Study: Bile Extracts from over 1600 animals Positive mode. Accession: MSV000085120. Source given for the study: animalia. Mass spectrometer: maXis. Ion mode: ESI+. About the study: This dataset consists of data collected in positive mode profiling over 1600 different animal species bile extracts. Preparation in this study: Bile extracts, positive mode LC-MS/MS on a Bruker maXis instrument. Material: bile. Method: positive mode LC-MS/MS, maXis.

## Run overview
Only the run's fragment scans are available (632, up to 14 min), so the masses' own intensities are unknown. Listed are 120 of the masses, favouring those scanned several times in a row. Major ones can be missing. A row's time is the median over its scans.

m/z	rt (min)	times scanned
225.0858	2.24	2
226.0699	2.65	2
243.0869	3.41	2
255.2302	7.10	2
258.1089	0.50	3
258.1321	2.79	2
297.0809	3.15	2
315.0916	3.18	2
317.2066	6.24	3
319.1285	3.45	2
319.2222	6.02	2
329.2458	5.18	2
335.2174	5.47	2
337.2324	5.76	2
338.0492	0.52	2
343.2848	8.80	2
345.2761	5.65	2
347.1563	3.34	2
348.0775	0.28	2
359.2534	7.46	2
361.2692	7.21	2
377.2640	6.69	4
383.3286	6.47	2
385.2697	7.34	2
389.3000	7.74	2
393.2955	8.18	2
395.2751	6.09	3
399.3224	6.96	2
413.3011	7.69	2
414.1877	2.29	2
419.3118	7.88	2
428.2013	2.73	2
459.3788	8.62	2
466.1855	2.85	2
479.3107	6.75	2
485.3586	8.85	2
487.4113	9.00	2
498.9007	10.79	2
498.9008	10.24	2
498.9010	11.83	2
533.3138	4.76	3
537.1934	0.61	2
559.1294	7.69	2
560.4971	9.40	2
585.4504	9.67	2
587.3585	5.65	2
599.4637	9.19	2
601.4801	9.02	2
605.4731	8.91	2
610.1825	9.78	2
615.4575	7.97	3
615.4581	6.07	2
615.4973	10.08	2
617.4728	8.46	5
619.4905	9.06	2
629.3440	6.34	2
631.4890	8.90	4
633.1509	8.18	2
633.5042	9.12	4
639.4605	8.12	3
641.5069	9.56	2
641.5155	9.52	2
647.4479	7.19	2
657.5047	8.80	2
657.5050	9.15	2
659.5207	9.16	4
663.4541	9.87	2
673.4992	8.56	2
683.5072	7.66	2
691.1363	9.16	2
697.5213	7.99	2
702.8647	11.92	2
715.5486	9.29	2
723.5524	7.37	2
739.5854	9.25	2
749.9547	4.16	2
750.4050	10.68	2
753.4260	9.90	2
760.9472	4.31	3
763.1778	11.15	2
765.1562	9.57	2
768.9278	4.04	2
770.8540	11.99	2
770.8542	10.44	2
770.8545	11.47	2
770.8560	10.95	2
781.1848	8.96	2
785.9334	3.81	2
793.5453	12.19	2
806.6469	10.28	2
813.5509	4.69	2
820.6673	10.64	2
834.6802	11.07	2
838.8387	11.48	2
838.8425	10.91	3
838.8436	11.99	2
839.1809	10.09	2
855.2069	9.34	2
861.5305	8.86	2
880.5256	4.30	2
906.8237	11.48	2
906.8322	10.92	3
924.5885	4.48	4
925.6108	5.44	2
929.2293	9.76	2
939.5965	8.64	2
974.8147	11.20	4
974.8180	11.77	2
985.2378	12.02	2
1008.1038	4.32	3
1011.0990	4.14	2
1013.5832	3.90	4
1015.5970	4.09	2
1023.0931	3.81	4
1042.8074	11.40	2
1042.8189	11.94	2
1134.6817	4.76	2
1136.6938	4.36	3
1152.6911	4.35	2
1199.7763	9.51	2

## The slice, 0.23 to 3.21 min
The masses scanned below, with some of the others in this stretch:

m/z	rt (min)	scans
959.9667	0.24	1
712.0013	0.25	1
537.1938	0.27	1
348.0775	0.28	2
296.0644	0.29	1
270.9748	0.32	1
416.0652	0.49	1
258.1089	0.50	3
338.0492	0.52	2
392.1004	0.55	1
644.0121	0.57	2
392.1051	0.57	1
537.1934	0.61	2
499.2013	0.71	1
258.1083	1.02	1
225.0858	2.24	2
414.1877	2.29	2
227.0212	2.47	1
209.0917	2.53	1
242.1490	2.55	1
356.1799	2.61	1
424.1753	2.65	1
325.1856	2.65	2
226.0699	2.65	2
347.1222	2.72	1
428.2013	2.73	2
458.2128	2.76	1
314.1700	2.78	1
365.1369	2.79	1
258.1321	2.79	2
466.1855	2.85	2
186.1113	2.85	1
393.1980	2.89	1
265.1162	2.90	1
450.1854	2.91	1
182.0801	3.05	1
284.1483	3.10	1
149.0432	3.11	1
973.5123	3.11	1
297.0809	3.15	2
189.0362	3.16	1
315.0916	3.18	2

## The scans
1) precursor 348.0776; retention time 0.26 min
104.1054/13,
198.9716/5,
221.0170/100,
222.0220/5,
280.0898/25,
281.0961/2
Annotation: Tentative formulas, best first: C18H16ClFNO3+ 0.10. By mass alone: 104.1054 C5H14NO+.

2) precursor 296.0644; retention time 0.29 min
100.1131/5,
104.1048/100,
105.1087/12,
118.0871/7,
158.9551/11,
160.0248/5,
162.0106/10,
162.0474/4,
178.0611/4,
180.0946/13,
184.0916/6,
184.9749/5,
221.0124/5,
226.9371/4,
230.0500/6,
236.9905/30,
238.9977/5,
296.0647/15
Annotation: Precursor loses C3H9N to 236.9905. By mass alone: 104.1048 C5H14NO+. Possible markers: 104.1048 (choline).

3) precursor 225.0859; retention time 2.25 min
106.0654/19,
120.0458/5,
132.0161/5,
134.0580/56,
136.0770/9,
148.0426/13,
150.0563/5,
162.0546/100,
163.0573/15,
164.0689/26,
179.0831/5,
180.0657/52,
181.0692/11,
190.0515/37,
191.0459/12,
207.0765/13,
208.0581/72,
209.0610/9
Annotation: Ion C10H13N2O4+, likely [M+H]+ of C10H12N2O4; structure open.
Fragment ions: 106.0654 = C7H8N+; 134.0580 = C8H8NO+ (C2H5NO3 lost); 162.0546 = C9H8NO2+ (CH5NO2 lost); 164.0689 = C9H10NO2+ (CH3NO2 lost); 180.0657 = C9H10NO3+ (CH3NO lost); 207.0765 = C10H11N2O3+ (H2O lost); 208.0581 = C10H10NO4+ (NH3 lost)

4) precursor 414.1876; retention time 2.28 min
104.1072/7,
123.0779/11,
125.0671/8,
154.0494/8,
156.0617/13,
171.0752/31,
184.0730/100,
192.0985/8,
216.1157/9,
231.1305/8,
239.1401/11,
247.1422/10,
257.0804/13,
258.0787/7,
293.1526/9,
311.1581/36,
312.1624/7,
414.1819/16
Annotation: Tentatively the lipid LPC 8:1;O2 (C16H32NO9P, [M+H]+). This scan alone may not settle the call.
Fragment ions: 104.1072 = C5H14NO+; 154.0494 = C7H8NO3+; 171.0752 = C5H16O4P+; 239.1401 = C10H24O4P+; 247.1422 = C12H24O3P+; 311.1581 = C13H28O6P+; 414.1819 = C16H33NO9P+ (precursor)

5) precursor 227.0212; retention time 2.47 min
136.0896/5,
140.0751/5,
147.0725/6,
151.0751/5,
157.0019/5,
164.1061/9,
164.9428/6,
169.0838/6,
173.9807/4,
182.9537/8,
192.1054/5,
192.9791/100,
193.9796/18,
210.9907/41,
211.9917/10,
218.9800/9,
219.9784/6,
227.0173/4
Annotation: Reads as inorganic or metal-containing ion.

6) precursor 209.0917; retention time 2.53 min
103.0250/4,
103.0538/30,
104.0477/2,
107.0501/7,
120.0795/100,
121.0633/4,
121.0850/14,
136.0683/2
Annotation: Ion C10H13N2O3+, likely [M+H]+ of C10H12N2O3; structure open. Class: Carboxylic acids and derivatives.
Fragment ions: 103.0538 = C8H7+; 120.0795 = C8H10N+ (C2H3NO3 lost)
Candidates for C10H12N2O3 [M+H]+, with the chance of each: 0.46 N-carbamoylphenylalanine, NC(=O)NC(Cc1ccccc1)C(=O)O; 0.54 not listed

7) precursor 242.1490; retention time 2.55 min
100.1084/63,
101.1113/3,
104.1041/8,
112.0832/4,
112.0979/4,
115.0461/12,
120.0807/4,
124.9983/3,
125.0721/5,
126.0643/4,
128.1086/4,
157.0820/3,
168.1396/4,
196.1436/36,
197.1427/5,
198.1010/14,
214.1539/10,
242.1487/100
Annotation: Precursor loses CO to 214.1539, CH2O2 to 196.1436. By mass alone: 120.0807 C8H10N+.

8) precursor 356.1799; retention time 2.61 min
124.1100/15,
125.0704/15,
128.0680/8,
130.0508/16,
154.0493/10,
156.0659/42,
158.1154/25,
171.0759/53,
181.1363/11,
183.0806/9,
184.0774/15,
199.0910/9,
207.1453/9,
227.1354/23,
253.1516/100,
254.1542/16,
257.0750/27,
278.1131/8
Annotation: Tentative formulas, best first: C16H26N3O6+ 0.15. Precursor loses C5H7NO3 to 227.1354.

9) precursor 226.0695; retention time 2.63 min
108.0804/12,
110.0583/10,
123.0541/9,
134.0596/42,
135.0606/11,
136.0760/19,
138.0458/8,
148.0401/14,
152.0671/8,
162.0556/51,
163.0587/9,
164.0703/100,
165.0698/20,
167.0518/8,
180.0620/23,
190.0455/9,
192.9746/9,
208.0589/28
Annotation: Ion C10H12NO5+, likely [M+H]+ of C10H11NO5; structure open.
Fragment ions: 108.0804 = C7H10N+; 110.0583 = C6H8NO+; 134.0596 = C8H8NO+ (C2H4O4 lost); 136.0760 = C8H10NO+ (C2H2O4 lost); 164.0703 = C9H10NO2+ (CH2O3 lost); 208.0589 = C10H10NO4+ (H2O lost)

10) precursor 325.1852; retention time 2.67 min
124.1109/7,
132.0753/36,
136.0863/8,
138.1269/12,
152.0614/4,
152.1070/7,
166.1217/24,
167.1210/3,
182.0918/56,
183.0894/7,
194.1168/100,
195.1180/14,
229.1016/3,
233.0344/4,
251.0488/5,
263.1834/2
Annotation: Tentative formulas, best first: C15H25N4O4+ 0.16. By mass alone: 152.1070 C9H14NO+, 138.1269 C9H16N+.

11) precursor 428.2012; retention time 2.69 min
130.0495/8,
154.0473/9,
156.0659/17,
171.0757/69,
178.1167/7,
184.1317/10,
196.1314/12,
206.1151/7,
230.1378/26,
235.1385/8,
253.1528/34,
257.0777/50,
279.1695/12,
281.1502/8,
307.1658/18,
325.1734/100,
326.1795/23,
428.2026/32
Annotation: Tentatively the lipid LPC 9:1;O2 (C17H34NO9P, [M+H]+). This scan alone may not settle the call.
Fragment ions: 130.0495 = C5H8NO3+; 154.0473 = C7H8NO3+; 156.0659 = C7H10NO3+; 171.0757 = C5H16O4P+; 184.1317 = C10H18NO2+; 196.1314 = C11H18NO2+; 206.1151 = C12H16NO2+; 230.1378 = C11H20NO4+; 253.1528 = C11H26O4P+; 257.0777 = C8H18O7P+; 279.1695 = C13H28O4P+; 281.1502 = C12H26O5P+; 307.1658 = C14H28O5P+; 325.1734 = C14H30O6P+; 428.2026 = C17H35NO9P+ (precursor)

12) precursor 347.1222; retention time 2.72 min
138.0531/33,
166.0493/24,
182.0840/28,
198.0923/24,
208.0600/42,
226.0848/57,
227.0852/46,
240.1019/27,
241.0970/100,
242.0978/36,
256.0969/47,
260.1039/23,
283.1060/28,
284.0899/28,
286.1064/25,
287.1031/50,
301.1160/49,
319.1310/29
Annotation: Tentative composition C17H19N2O6+.
Fragment ions: 138.0531 = C7H8NO2+; 166.0493 = C8H8NO3+; 208.0600 = C10H10NO4+; 226.0848 = C14H12NO2+; 240.1019 = C15H14NO2+; 241.0970 = C14H13N2O2+; 256.0969 = C15H14NO3+ (C2H5NO3 lost); 283.1060 = C16H15N2O3+ (CH2O2 + H2O lost); 284.0899 = C16H14NO4+ (CH5NO2 lost); 286.1064 = C16H16NO4+ (CH3NO2 lost); 287.1031 = C15H15N2O4+ (C2H4O2 lost); 301.1160 = C16H17N2O4+ (CH2O2 lost)

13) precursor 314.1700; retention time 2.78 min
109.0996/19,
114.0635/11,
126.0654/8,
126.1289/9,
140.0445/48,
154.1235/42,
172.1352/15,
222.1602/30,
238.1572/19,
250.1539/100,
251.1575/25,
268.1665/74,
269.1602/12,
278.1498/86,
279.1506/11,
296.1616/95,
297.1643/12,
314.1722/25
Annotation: Ion C14H24N3O5+, likely [M+H]+ of C14H23N3O5; structure open.

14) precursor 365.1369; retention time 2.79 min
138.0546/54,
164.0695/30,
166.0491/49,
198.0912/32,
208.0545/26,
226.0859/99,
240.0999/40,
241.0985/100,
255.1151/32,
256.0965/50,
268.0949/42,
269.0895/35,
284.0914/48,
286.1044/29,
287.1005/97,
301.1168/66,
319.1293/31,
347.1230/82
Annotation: Tentative composition C17H21N2O7+. Another ion of the same compound would help confirm this.
Fragment ions: 138.0546 = C7H8NO2+; 164.0695 = C9H10NO2+; 166.0491 = C8H8NO3+; 198.0912 = C13H12NO+; 226.0859 = C14H12NO2+; 240.0999 = C15H14NO2+; 256.0965 = C15H14NO3+; 268.0949 = C16H14NO3+; 269.0895 = C15H13N2O3+; 284.0914 = C16H14NO4+; 286.1044 = C16H16NO4+ (CH5NO3 lost); 287.1005 = C15H15N2O4+ (C2H6O3 lost); 301.1168 = C16H17N2O4+ (CH2O2 + H2O lost); 319.1293 = C16H19N2O5+ (CH2O2 lost); 347.1230 = C17H19N2O6+ (H2O lost)

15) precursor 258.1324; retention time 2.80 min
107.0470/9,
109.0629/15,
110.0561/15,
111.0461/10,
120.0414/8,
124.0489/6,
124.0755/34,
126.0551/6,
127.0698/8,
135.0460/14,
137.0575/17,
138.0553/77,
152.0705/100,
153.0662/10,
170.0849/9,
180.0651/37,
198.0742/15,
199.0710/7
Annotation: Tentative composition C12H20NO5+.
Fragment ions: 107.0470 = C7H7O+; 109.0629 = C7H9O+; 124.0755 = C7H10NO+; 126.0551 = C6H8NO2+; 137.0575 = C8H9O2+; 138.0553 = C7H8NO2+; 152.0705 = C8H10NO2+; 180.0651 = C9H10NO3+; 198.0742 = C9H12NO4+ (C3H8O lost)
Candidates for C12H19NO5 [M+H]+, with the chance of each: 0.21 CC(C)OC(=O)CCC1(C(=O)O)CCC(=O)NC1; 0.07 CCOC(=O)C(C1=NCCC1)=C(O)C(OC)OC; 0.03 CC(=O)NC1C(O)CC(C(=O)O)=CC1OC(C)C; 0.69 not listed

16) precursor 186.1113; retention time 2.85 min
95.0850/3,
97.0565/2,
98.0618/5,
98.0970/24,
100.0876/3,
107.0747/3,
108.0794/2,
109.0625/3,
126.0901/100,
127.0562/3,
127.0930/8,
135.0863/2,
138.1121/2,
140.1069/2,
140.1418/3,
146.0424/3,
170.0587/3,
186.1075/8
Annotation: Ion C9H16NO3+, likely [M+H]+ of C9H15NO3; structure open.
Fragment ions: 98.0970 = C6H12N+ (C3H4O3 lost); 126.0901 = C7H12NO+ (C2H4O2 lost)

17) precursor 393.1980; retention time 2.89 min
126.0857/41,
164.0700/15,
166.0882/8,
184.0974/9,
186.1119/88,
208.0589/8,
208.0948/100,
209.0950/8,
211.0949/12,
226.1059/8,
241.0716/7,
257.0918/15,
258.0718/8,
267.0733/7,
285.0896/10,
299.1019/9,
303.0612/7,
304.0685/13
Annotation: Comes out with scan 16, and the two masses fit one molecule, C9H15NO3, as [M+H]+ there and [2M+Na]+ here. Going by this scan only: No confident match or formula.

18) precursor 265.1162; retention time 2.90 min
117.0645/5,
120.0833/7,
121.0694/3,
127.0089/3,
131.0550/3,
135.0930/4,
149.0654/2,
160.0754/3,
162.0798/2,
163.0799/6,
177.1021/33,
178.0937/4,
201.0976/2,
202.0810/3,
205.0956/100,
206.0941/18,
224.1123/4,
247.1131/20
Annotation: Tentative composition C13H17N2O4+.
Fragment ions: 117.0645 = C4H9N2O2+; 177.1021 = C10H13N2O+ (C3H4O3 lost); 205.0956 = C11H13N2O2+ (C2H4O2 lost)

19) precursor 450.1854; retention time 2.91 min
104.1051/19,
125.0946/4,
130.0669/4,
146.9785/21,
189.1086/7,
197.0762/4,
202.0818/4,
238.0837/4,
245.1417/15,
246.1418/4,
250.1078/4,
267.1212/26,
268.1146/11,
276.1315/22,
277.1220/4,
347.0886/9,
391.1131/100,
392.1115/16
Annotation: Likely the lipid LPC 9:1;O2 (C17H34NO9P, [M+Na]+).
Fragment ions: 104.1051 = C5H14NO+; 125.0946 = C8H13O+; 197.0762 = C8H14NaO4+; 267.1212 = C14H19O5+; 268.1146 = C11H19NNaO5+; 391.1131 = C14H25NaO9P+ (C3H9N lost)

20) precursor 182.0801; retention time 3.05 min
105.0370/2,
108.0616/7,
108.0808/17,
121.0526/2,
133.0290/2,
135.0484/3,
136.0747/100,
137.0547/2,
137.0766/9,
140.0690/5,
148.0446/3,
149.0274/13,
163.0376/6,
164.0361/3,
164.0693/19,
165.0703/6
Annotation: Ion C9H12NO3+, likely [M+H]+ of C9H11NO3; structure open.
Fragment ions: 108.0808 = C7H10N+ (C2H2O3 lost); 136.0747 = C8H10NO+ (CH2O2 lost); 140.0690 = C7H10NO2+ (C2H2O lost); 164.0693 = C9H10NO2+ (H2O lost)

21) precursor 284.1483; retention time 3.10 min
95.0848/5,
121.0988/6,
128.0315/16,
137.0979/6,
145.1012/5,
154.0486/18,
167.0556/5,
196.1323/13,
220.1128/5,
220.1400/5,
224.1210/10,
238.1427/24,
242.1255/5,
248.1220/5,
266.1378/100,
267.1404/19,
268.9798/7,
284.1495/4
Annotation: Tentative composition C14H22NO5+.
Fragment ions: 95.0848 = C7H11+; 121.0988 = C9H13+; 145.1012 = C11H13+; 154.0486 = C7H8NO3+; 196.1323 = C11H18NO2+ (C3H4O3 lost); 238.1427 = C13H20NO3+ (CH2O2 lost); 266.1378 = C14H20NO4+ (H2O lost); 284.1495 = C14H22NO5+ (precursor)

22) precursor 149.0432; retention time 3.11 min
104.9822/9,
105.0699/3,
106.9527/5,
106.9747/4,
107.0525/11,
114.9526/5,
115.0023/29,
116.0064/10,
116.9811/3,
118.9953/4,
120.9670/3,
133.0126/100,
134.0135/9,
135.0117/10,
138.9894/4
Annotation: Tentative composition C4H6N4NaO+. This scan alone may not settle the call.

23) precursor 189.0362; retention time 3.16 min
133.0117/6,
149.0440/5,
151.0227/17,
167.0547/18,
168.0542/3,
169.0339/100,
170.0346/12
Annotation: Tentative composition C5H10NaO6+. Another ion of the same compound would help confirm this. Much of the strong signal is not assigned to this ion.

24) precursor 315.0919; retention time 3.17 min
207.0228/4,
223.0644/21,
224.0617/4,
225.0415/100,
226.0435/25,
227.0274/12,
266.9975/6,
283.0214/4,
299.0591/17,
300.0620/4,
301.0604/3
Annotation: Reads as siloxane background ion.

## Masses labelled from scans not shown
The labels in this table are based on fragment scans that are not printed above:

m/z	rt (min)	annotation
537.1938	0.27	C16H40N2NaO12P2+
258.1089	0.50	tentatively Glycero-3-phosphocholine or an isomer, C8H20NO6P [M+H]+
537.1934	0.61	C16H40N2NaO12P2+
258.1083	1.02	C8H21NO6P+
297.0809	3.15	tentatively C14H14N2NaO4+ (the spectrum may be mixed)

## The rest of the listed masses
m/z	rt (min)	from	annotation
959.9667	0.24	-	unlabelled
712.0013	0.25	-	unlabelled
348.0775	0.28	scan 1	unlabelled
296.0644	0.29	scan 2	unlabelled
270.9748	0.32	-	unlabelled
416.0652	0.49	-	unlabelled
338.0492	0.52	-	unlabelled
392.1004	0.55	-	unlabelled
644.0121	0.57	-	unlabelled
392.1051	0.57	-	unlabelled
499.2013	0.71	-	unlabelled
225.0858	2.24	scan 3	probably C10H12N2O4 [M+H]+
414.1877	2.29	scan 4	tentatively LPC 8:1;O2, C16H32NO9P [M+H]+
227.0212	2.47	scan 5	probably an inorganic or metal-containing ion
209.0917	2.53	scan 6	probably C10H12N2O3 [M+H]+
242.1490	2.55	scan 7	unlabelled
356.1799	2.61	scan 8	unlabelled
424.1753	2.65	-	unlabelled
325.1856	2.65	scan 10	unlabelled
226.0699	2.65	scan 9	probably C10H11NO5 [M+H]+
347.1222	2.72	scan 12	tentatively C17H19N2O6+
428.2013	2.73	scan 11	tentatively LPC 9:1;O2, C17H34NO9P [M+H]+
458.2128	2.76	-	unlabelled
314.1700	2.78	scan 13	probably C14H23N3O5 [M+H]+
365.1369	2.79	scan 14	tentatively C17H21N2O7+
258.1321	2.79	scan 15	tentatively C12H20NO5+
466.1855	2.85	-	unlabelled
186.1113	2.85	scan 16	probably C9H15NO3 [M+H]+
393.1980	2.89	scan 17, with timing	probably [2M+Na]+ of the molecule that gives 186.1113 (C9H15NO3)
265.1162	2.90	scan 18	tentatively C13H17N2O4+
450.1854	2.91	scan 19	likely LPC 9:1;O2, C17H34NO9P [M+Na]+
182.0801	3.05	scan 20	probably C9H11NO3 [M+H]+
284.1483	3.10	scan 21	tentatively C14H22NO5+
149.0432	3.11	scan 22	tentatively C4H6N4NaO+
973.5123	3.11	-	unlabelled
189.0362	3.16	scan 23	tentatively C5H10NaO6+ (the spectrum may be mixed)
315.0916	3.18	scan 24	probably a siloxane background ion

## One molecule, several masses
- At 2.85 min, 2 masses probably come from one molecule, C9H15NO3: 186.1113 [M+H]+ and 393.1980 [2M+Na]+.